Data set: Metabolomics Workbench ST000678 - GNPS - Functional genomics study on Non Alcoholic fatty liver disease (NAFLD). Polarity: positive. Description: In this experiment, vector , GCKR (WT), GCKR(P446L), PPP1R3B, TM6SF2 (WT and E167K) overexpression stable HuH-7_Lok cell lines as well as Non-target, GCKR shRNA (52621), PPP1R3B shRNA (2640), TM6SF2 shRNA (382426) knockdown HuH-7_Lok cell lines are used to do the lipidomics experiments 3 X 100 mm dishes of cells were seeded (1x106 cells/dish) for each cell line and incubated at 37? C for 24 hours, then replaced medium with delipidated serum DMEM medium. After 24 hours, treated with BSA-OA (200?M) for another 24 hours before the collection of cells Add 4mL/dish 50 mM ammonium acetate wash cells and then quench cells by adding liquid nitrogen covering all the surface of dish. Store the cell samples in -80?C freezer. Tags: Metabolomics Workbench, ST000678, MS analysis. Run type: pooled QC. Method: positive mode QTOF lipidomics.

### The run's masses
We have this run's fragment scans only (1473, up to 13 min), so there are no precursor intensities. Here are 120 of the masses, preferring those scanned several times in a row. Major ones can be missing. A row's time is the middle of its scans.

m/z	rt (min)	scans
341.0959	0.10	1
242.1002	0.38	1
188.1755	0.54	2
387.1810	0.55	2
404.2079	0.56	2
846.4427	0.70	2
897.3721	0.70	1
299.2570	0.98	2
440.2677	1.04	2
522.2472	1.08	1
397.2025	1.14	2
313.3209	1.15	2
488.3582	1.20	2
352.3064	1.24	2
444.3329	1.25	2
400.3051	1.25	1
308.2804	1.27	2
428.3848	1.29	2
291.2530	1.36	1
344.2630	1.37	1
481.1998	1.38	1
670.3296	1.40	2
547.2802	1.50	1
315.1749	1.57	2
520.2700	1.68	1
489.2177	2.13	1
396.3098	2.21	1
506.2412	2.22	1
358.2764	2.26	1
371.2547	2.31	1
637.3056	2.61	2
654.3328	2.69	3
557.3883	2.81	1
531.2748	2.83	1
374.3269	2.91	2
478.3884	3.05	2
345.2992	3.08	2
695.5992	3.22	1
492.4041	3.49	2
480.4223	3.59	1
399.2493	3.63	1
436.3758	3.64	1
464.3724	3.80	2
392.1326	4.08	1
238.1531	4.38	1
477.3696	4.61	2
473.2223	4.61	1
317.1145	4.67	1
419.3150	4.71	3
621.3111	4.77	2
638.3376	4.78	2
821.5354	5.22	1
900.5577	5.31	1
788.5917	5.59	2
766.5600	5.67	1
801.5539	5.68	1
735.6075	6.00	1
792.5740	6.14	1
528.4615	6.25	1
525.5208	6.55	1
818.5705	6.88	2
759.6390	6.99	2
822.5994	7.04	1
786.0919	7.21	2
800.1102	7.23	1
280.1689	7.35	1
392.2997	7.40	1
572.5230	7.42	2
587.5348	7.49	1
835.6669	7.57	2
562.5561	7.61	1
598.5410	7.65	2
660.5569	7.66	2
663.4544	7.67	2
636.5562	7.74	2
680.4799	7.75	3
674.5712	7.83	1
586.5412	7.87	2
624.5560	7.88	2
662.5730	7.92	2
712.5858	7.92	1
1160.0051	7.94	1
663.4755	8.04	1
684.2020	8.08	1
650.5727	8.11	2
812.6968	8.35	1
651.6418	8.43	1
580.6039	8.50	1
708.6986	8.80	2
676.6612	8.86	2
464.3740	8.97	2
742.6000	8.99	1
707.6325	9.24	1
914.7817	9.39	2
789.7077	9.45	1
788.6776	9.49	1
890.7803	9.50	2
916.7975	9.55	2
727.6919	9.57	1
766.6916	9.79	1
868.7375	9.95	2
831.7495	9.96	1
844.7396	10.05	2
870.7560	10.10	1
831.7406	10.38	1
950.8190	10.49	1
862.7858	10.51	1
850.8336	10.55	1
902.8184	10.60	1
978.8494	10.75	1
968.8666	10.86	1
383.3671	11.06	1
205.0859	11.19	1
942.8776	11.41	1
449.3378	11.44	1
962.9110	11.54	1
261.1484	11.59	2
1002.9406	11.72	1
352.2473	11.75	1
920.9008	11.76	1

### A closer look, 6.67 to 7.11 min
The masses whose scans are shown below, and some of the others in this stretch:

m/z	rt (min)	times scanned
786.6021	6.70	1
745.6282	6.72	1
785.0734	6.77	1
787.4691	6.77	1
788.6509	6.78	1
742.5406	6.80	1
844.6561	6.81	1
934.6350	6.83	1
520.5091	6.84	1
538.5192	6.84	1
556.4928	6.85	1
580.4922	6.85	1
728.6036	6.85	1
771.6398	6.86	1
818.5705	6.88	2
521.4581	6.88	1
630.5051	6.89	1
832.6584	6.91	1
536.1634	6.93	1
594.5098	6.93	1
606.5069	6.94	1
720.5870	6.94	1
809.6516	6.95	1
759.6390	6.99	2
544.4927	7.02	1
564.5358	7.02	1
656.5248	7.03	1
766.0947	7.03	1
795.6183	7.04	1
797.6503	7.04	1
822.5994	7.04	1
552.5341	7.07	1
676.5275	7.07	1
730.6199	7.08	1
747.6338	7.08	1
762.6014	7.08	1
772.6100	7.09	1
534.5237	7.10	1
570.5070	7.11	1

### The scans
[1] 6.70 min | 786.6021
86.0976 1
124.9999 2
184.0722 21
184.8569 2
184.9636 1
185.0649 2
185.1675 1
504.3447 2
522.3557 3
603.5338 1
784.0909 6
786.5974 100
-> phosphatidylcholine; PC 36:2; C44H84NO8P; [M+H]+.
Assigned peaks:
  124.9999 C2H6O4P+
  184.0722 C5H15NO4P+
  504.3447 C26H51NO6P+
  522.3557 C26H53NO7P+
  603.5338 C39H71O4+
  786.5974 precursor

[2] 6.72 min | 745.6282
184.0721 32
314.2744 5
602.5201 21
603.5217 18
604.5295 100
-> Ion C42H86N2O6P+, likely [M+H]+ of C42H85N2O6P; structure open. Estimated probability 0.92. Class: Sphingolipids.
Assigned peaks:
  603.5217 C34H72N2O4P+

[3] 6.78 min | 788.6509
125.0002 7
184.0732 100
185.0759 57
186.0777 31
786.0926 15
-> [M+H]+ of PC O-37:1, C45H90NO7P (rule-based lipid annotation).
Assigned peaks:
  125.0002 C2H6O4P+
  184.0732 C5H15NO4P+

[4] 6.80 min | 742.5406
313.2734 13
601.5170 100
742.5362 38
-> phosphatidylethanolamine; PE 36:3; C41H76NO8P; [M+H]+.
Assigned peaks:
  313.2734 C19H37O3+
  601.5170 C39H69O4+
  742.5362 precursor

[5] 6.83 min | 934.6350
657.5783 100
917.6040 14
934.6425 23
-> A weak lead: PI 40:3, C49H89O13P, [M+NH4]+. Estimated probability 0.68.
Assigned peaks:
  657.5783 C43H77O4+
  934.6425 precursor

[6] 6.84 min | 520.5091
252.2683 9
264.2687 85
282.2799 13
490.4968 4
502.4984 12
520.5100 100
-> Composition C34H66NO2+; not identified further. Estimated probability 1.00. Class: Sphingolipids.
Assigned peaks:
  252.2683 C17H34N+
  264.2687 C18H34N+
  282.2799 C18H36NO+
  490.4968 C33H64NO+ (CH2O lost)
  502.4984 C34H64NO+ (H2O lost)
  520.5100 precursor

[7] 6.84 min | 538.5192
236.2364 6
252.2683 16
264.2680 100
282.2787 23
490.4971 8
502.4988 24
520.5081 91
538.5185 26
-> [M+H]+ of Cer 18:1;O2/16:0, C34H67NO3 (rule-based lipid annotation).
Assigned peaks:
  236.2364 C16H30N+
  252.2683 C17H34N+
  264.2680 C18H34N+
  282.2787 C18H36NO+
  490.4971 C33H64NO+ (CH4O2 lost)
  502.4988 C34H64NO+ (2 H2O lost)
  520.5081 C34H66NO2+ (H2O lost)
  538.5185 precursor

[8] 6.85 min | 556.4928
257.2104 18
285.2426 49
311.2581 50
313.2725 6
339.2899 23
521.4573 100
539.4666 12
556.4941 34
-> Lipid: DG 30:1 (C33H62O5, [M+NH4]+).
Assigned peaks:
  257.2104 C15H29O3+
  285.2426 C17H33O3+
  311.2581 C19H35O3+
  313.2725 C19H37O3+
  339.2899 C21H39O3+
  521.4573 C33H61O4+ (H2O + NH3 lost)
  539.4666 C33H63O5+ (NH3 lost)
  556.4941 precursor

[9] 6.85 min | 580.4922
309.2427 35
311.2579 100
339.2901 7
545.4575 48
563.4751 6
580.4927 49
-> diacylglycerol; DG 16:1_16:2; C35H62O5; [M+NH4]+. Double-bond positions are not determined.
Assigned peaks:
  309.2427 C19H33O3+
  311.2579 C19H35O3+
  339.2901 C21H39O3+
  545.4575 C35H61O4+ (H2O + NH3 lost)
  580.4927 precursor

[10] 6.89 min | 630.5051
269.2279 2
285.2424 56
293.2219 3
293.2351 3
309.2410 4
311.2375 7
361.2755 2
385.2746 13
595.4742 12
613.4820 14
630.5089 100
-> Ion formula probably C39H68NO5+.
Assigned peaks:
  285.2424 C17H33O3+
  309.2410 C19H33O3+
  311.2375 C22H31O+
  361.2755 C23H37O3+
  385.2746 C25H37O3+
  595.4742 C39H63O4+ (H2O + NH3 lost)
  613.4820 C39H65O5+ (NH3 lost)
  630.5089 precursor

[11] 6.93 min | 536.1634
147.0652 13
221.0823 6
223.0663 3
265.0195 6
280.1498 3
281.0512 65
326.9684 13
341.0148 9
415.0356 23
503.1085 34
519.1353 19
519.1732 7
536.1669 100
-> Reads as siloxane background ion. Estimated probability 0.95.

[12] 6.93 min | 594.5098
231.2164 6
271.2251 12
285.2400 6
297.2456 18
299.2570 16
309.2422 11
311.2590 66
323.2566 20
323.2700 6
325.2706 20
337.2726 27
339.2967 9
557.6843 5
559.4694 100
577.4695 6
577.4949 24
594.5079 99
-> Level 3: DG 33:3 | C36H64O5 | [M+NH4]+. Only the total of carbons and double bonds is known.
Assigned peaks:
  271.2251 C16H31O3+
  297.2456 C21H31N+•
  299.2570 C18H35O3+
  309.2422 C19H33O3+
  311.2590 C19H35O3+
  323.2566 C20H35O3+
  337.2726 C21H37O3+
  559.4694 C36H63O4+ (H2O + NH3 lost)
  594.5079 precursor

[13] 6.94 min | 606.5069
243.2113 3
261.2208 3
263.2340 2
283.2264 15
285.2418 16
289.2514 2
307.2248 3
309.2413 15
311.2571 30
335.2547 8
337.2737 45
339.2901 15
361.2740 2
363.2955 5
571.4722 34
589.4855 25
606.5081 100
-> [M+NH4]+ of DG 34:4, C37H64O5 (rule-based lipid annotation).
Assigned peaks:
  243.2113 C18H27+
  261.2208 C18H29O+
  283.2264 C17H31O3+
  285.2418 C17H33O3+
  289.2514 C20H33O+
  309.2413 C19H33O3+
  311.2571 C19H35O3+
  337.2737 C21H37O3+
  339.2901 C21H39O3+
  361.2740 C23H37O3+
  571.4722 C37H63O4+ (H2O + NH3 lost)
  589.4855 C37H65O5+ (NH3 lost)
  606.5081 precursor

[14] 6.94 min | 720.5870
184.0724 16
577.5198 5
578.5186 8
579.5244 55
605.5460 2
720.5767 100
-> Likely the lipid PC O-32:0 (C40H82NO7P, [M+H]+). Estimated probability 0.86.
Assigned peaks:
  184.0724 C5H15NO4P+
  577.5198 C37H69O4+

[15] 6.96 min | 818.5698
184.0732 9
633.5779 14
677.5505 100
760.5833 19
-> Composition C47H81NO8P+; not identified further. Estimated probability 0.96. Class: Glycerophospholipids.
Assigned peaks:
  184.0732 C5H15NO4P+
  633.5779 C41H77O4+
  677.5505 C45H73O4+

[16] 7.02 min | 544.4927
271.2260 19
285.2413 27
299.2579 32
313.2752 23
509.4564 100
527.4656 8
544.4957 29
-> diacylglycerol; DG 29:0; C32H62O5; [M+NH4]+. Sum composition; the individual chains are not resolved.
Assigned peaks:
  271.2260 C16H31O3+
  285.2413 C17H33O3+
  299.2579 C18H35O3+
  313.2752 C19H37O3+
  509.4564 C32H61O4+ (H2O + NH3 lost)
  527.4656 C32H63O5+ (NH3 lost)
  544.4957 precursor

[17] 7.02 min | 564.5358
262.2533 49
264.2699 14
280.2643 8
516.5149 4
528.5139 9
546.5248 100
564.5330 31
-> A weak lead: Cer 36:2;O2, C36H69NO3, [M+H]+. Estimated probability 0.58.
Assigned peaks:
  262.2533 C18H32N+
  264.2699 C18H34N+
  280.2643 C18H34NO+
  516.5149 C35H66NO+ (CH4O2 lost)
  528.5139 C36H66NO+ (2 H2O lost)
  546.5248 C36H68NO2+ (H2O lost)
  564.5330 precursor

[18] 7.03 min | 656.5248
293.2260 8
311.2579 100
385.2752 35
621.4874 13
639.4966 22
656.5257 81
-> [M+NH4]+ of DG 16:1_22:6, C41H66O5 (rule-based lipid annotation).
Assigned peaks:
  293.2260 C22H29+
  311.2579 C19H35O3+
  385.2752 C25H37O3+
  621.4874 C41H65O4+ (H2O + NH3 lost)
  639.4966 C41H67O5+ (NH3 lost)
  656.5257 precursor

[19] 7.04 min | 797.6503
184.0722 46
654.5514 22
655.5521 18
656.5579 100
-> Likely the lipid SM 41:3;O2 (C46H89N2O6P, [M+H]+). Estimated probability 0.89.
Assigned peaks:
  184.0722 C5H15NO4P+
  655.5521 C38H76N2O4P+

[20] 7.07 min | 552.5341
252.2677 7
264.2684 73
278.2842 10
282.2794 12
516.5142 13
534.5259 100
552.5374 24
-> Cer 18:1;O2/17:0, C35H69NO3, [M+H]+; ceramide by its class-specific fragments. Double-bond positions are not determined.
Assigned peaks:
  252.2677 C17H34N+
  264.2684 C18H34N+
  278.2842 C19H36N+
  282.2794 C18H36NO+
  516.5142 C35H66NO+ (2 H2O lost)
  534.5259 C35H68NO2+ (H2O lost)
  552.5374 precursor

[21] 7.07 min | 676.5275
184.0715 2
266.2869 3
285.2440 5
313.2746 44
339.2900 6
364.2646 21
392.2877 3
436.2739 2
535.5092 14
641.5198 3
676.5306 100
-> C37H74NO7P, [M+H]+: PE O-32:1 or an isomer (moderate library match). (ether phosphatidylethanolamine).
Assigned peaks:
  285.2440 C20H31N+•
  313.2746 C19H37O3+
  364.2646 C25H34NO+
  676.5306 precursor

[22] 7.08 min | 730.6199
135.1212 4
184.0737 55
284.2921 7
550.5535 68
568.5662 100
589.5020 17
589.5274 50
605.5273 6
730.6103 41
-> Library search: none. No confident formula. Neutral losses: C6H10O5 to 568.5662, C6H12O6 to 550.5535.

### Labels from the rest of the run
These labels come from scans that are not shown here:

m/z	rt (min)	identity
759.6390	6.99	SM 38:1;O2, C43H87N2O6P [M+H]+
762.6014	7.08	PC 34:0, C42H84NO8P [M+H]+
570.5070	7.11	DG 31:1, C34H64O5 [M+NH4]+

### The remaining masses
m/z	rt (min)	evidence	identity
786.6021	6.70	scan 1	PC 36:2, C44H84NO8P [M+H]+
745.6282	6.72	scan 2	probably C42H85N2O6P [M+H]+
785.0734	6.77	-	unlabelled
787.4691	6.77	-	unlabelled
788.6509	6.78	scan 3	PC O-37:1, C45H90NO7P [M+H]+
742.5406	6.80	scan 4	PE 36:3, C41H76NO8P [M+H]+
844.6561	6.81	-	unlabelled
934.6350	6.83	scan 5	tentatively PI 40:3, C49H89O13P [M+NH4]+
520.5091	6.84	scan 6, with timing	probably [M+H-H2O]+ of the molecule that gives 538.5192 (Cer 18:1;O2/16:0)
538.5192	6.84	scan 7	Cer 18:1;O2/16:0, C34H67NO3 [M+H]+
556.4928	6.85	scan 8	DG 30:1, C33H62O5 [M+NH4]+
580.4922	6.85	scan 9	DG 16:1_16:2, C35H62O5 [M+NH4]+
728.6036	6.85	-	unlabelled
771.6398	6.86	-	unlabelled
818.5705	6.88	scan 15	C47H81NO8P+
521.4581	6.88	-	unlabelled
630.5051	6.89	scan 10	tentatively C39H68NO5+
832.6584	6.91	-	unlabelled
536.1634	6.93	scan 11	probably a siloxane background ion
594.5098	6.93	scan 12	DG 33:3, C36H64O5 [M+NH4]+
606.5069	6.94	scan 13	DG 34:4, C37H64O5 [M+NH4]+
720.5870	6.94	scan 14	likely PC O-32:0, C40H82NO7P [M+H]+
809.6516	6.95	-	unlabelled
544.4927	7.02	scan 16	DG 29:0, C32H62O5 [M+NH4]+
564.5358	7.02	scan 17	tentatively Cer 36:2;O2, C36H69NO3 [M+H]+
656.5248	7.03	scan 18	DG 16:1_22:6, C41H66O5 [M+NH4]+
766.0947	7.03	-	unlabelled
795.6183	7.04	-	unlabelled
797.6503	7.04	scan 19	likely SM 41:3;O2, C46H89N2O6P [M+H]+
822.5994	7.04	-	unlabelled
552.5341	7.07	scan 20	Cer 18:1;O2/17:0, C35H69NO3 [M+H]+
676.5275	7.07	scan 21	tentatively PE O-32:1 or an isomer, C37H74NO7P [M+H]+
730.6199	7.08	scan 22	unlabelled
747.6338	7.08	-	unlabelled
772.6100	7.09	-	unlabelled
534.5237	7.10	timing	probably [M+H-H2O]+ of the molecule that gives 552.5341 (Cer 18:1;O2/17:0)

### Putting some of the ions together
- At 6.84 min, 2 masses probably come from one molecule, Cer 18:1;O2/16:0 (C34H67NO3): 538.5192 [M+H]+ and 520.5091 [M+H-H2O]+.
- At 7.07 min, 2 masses probably come from one molecule, Cer 18:1;O2/17:0 (C35H69NO3): 552.5341 [M+H]+ and 534.5237 [M+H-H2O]+.